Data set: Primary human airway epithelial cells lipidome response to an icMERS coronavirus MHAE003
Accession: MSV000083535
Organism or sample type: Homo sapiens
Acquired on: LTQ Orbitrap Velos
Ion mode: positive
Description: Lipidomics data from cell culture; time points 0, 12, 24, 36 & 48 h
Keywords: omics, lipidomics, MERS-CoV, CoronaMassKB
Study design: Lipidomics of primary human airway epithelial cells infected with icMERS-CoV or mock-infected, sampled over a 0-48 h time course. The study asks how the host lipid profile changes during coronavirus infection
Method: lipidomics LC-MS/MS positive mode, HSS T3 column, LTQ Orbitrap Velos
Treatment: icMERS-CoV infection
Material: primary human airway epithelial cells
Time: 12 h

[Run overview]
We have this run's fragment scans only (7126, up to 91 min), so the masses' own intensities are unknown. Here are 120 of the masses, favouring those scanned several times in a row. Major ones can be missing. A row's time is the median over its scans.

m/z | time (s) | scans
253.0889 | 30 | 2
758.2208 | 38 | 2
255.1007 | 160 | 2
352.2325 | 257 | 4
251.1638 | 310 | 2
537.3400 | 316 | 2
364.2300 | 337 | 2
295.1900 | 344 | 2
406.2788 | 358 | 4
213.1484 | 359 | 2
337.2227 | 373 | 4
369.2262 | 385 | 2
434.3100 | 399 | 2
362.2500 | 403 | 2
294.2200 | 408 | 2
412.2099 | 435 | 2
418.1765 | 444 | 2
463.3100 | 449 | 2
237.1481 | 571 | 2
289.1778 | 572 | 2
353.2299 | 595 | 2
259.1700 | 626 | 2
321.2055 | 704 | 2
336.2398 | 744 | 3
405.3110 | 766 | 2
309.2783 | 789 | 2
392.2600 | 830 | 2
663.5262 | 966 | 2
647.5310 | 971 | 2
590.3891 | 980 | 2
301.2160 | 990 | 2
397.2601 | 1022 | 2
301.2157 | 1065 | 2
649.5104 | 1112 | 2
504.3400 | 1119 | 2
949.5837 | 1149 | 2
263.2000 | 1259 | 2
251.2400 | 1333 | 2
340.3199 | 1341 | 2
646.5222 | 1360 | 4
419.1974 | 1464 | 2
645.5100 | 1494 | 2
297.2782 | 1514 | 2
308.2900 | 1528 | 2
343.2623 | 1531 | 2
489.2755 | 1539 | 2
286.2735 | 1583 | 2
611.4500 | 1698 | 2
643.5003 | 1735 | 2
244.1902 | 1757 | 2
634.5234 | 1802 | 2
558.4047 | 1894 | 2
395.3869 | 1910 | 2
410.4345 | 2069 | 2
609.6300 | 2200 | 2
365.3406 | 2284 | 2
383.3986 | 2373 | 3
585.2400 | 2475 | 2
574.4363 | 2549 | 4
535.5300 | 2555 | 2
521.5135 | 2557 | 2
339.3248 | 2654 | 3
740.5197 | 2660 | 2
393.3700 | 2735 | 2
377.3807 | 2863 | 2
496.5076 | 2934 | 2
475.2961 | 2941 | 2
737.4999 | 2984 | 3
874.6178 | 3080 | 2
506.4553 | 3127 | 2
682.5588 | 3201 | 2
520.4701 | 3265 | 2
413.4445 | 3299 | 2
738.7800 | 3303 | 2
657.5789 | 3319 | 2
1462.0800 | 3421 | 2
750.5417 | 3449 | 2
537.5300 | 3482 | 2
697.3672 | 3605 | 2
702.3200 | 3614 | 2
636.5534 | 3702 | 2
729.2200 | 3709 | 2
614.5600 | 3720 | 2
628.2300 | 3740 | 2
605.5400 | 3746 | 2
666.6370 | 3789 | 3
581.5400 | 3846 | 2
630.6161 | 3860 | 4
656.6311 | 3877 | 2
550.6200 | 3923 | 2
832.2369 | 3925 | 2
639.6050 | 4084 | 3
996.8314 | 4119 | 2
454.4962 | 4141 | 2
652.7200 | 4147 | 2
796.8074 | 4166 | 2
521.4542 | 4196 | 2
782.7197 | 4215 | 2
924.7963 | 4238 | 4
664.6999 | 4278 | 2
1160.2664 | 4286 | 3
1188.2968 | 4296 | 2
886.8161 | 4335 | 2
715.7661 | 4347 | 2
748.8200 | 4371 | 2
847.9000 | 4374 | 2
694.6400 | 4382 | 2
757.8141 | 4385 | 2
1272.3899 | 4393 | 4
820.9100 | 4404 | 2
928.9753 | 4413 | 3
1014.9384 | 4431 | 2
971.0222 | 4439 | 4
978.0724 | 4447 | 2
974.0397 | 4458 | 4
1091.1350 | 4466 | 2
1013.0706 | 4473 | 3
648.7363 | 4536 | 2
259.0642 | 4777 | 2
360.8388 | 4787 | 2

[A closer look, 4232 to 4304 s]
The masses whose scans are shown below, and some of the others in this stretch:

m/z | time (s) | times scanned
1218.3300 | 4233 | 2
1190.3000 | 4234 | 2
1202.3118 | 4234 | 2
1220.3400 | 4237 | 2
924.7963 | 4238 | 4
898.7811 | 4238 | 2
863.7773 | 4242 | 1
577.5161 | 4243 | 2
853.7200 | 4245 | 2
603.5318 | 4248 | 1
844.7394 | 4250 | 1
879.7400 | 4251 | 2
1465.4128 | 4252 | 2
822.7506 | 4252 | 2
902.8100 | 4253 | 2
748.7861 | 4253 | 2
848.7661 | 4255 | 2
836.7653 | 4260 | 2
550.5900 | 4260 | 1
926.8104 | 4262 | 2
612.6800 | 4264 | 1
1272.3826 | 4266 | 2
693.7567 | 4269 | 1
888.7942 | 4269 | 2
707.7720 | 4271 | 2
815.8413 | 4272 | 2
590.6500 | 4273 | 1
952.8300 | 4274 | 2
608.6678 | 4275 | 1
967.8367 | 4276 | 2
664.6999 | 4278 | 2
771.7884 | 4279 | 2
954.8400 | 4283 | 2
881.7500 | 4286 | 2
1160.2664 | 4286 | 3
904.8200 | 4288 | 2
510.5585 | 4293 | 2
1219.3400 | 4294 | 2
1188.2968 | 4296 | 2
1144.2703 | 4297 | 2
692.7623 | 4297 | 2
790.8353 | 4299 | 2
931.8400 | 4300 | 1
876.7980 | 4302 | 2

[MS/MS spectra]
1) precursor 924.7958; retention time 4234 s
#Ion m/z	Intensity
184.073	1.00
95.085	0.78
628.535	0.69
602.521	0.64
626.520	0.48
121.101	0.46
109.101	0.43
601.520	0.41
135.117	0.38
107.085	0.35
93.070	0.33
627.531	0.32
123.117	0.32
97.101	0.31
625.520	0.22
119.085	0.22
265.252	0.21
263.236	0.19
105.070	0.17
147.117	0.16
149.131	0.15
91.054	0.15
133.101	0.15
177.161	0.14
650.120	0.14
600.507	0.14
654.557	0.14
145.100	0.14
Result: [M+NH4]+ of TG 56:6, C59H102O6 (rule-based lipid annotation).
Peaks:
654.557 = C43H74O4+•
627.531 = C41H71O4+
625.520 = C41H69O4+
601.520 = C39H69O4+
600.507 = C39H68O4+•
265.252 = C18H33O+
263.236 = C18H31O+
149.131 = C11H17+
147.117 = C11H15+
145.100 = C11H13+
135.117 = C10H15+
133.101 = C10H13+
123.117 = C9H15+
121.101 = C9H13+
119.085 = C9H11+
109.101 = C8H13+
107.085 = C8H11+
105.070 = C8H9+
97.101 = C7H13+
95.085 = C7H11+
93.070 = C7H9+
91.054 = C7H7+

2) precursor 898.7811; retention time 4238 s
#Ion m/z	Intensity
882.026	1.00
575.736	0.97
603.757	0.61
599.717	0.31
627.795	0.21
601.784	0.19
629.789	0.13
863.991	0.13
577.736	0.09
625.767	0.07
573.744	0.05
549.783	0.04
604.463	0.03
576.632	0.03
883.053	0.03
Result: Tentative composition C57H104NO6+.

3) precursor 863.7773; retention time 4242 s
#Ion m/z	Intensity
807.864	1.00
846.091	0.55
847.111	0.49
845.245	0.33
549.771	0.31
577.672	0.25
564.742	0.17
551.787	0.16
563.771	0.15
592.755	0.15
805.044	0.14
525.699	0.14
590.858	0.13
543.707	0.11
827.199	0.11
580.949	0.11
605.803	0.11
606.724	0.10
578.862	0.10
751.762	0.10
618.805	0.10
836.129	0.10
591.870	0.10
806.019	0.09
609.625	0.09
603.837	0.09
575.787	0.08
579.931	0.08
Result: Tentative composition C53H103N2O6+. This ion alone may not settle the call.

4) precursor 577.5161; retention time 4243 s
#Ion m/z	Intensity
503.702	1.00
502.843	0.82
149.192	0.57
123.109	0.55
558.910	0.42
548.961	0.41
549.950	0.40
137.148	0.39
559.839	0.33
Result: The ion is C37H69O4+. A better scan would help confirm this.

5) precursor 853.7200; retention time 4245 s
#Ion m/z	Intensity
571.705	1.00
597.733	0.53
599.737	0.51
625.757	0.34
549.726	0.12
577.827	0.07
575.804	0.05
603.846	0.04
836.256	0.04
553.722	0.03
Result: The ion is C53H98NaO6+. A better scan would help confirm this.

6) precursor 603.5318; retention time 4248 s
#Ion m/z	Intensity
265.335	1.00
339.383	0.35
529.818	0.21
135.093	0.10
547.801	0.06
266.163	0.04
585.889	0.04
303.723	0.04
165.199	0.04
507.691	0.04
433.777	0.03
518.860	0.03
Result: Tentative composition C39H71O4+. A better scan would help confirm this.

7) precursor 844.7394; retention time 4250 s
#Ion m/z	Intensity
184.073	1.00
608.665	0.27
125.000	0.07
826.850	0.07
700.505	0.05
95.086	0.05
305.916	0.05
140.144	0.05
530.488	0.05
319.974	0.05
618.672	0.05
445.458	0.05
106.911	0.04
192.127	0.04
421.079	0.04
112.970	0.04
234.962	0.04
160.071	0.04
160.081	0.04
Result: Small ions: 140.144 C9H18N+, 95.086 C7H11+. No formula scored well. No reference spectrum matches.

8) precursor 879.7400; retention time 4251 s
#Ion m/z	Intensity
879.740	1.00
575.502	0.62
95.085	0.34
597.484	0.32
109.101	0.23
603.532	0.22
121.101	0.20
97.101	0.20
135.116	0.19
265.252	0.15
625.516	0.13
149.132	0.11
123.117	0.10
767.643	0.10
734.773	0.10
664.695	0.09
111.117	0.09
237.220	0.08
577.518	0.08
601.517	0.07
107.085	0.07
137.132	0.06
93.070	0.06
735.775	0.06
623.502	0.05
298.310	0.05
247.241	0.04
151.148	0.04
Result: Tentative composition C55H100NaO6+.
Peaks:
879.740 = C55H100NaO6+ (precursor)
623.502 = C39H68NaO4+
265.252 = C18H33O+
247.241 = C18H31+
237.220 = C16H29O+
151.148 = C11H19+
149.132 = C11H17+
137.132 = C10H17+
135.116 = C10H15+
123.117 = C9H15+
121.101 = C9H13+
111.117 = C8H15+
109.101 = C8H13+
107.085 = C8H11+
97.101 = C7H13+
95.085 = C7H11+
93.070 = C7H9+

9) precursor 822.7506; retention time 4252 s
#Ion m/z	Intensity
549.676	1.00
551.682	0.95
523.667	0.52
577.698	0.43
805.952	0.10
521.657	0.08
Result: The ion is C51H100NO6+. A better scan would help confirm this.

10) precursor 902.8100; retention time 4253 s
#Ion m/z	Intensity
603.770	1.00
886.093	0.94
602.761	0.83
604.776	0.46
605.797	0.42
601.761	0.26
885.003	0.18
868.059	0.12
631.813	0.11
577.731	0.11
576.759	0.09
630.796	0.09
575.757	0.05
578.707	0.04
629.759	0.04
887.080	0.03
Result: Tentative composition C57H108NO6+.

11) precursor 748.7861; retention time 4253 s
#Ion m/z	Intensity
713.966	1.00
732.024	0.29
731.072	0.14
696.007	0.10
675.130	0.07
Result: Tentative composition C50H102NO2+. A better scan would help confirm this. Some main peaks are unassigned, so the spectrum may be mixed.

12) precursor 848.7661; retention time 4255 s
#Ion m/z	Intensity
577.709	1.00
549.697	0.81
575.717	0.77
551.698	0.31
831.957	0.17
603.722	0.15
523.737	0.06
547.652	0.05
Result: Tentative composition C53H102NO6+.

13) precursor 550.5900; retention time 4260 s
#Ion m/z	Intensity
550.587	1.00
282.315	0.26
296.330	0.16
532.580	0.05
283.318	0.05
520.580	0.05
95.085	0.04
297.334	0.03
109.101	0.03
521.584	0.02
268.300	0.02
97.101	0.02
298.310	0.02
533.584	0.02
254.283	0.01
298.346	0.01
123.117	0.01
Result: The ion is C37H76NO+. Estimated probability 0.93.
Peaks:
550.587 = C37H76NO+ (precursor)
532.580 = C37H74N+ loss of H2O
520.580 = C36H74N+ loss of CH2O
298.346 = C20H44N+
298.310 = C19H40NO+
296.330 = C20H42N+
282.315 = C19H40N+
268.300 = C18H38N+
254.283 = C17H36N+
123.117 = C9H15+
109.101 = C8H13+
97.101 = C7H13+
95.085 = C7H11+

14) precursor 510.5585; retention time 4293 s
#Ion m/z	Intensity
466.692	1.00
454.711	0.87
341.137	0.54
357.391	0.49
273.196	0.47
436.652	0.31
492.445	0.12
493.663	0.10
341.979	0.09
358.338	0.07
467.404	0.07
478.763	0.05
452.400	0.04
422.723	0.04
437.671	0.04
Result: The ion is C34H72NO+. A better scan would help confirm this.

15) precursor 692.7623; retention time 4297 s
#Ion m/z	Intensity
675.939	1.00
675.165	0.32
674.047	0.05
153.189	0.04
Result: Likely inorganic or metal-containing ion. A better scan would help confirm this. Estimated probability 0.74.

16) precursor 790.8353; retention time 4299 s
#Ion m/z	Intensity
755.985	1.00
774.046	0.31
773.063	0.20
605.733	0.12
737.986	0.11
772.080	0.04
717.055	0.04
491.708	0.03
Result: Tentative composition C53H108NO2+. A better scan would help confirm this. Some main peaks are unassigned, so the spectrum may be mixed.

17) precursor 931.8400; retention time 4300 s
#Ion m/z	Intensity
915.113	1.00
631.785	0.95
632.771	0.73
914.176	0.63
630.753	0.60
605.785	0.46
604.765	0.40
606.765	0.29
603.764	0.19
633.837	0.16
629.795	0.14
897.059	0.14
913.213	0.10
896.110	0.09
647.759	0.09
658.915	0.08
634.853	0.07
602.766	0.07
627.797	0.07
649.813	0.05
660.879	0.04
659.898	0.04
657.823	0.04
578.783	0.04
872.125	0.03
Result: The ion is C58H111N2O6+. This ion alone may not settle the call.

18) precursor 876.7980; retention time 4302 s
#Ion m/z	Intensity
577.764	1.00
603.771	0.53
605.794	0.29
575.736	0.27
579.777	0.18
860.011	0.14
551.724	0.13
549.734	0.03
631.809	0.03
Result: Tentative composition C55H106NO6+.

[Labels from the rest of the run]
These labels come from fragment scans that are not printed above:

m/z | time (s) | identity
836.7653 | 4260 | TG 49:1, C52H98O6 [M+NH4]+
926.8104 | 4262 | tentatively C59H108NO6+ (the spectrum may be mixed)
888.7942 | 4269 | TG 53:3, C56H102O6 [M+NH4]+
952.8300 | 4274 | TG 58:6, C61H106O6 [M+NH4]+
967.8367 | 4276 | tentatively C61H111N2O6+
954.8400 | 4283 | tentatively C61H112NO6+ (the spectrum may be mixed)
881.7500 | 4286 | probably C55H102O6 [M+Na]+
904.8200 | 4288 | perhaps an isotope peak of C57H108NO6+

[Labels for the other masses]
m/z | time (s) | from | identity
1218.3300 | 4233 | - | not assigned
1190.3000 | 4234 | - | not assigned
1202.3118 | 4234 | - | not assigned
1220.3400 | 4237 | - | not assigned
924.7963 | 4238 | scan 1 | TG 56:6, C59H102O6 [M+NH4]+
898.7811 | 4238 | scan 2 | tentatively C57H104NO6+
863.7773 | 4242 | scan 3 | tentatively C53H103N2O6+
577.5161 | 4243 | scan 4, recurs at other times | probably C37H69O4+ (perhaps background, or a peak's tail)
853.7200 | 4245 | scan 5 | probably C53H98NaO6+
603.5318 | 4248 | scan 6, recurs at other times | tentatively C39H71O4+ (perhaps background, or a peak's tail)
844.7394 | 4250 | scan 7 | not assigned
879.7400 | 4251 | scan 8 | tentatively C55H100NaO6+
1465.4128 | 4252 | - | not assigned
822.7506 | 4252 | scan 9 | probably C51H100NO6+
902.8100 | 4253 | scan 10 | tentatively C57H108NO6+
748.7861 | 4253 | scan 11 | tentatively C50H102NO2+ (the spectrum may be mixed)
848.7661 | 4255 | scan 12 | tentatively C53H102NO6+
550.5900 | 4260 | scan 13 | C37H76NO+
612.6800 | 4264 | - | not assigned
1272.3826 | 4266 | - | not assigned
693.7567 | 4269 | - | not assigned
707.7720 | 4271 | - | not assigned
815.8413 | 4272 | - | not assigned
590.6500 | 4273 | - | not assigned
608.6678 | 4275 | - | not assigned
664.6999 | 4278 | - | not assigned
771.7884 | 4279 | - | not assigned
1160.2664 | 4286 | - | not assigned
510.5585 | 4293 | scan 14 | probably C34H72NO+
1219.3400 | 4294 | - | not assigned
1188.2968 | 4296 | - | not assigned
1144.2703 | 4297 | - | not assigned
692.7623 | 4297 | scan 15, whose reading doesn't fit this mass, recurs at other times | not assigned (perhaps background, or a peak's tail)
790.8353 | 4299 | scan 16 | tentatively C53H108NO2+ (the spectrum may be mixed)
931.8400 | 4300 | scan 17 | probably C58H111N2O6+
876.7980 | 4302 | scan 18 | tentatively C55H106NO6+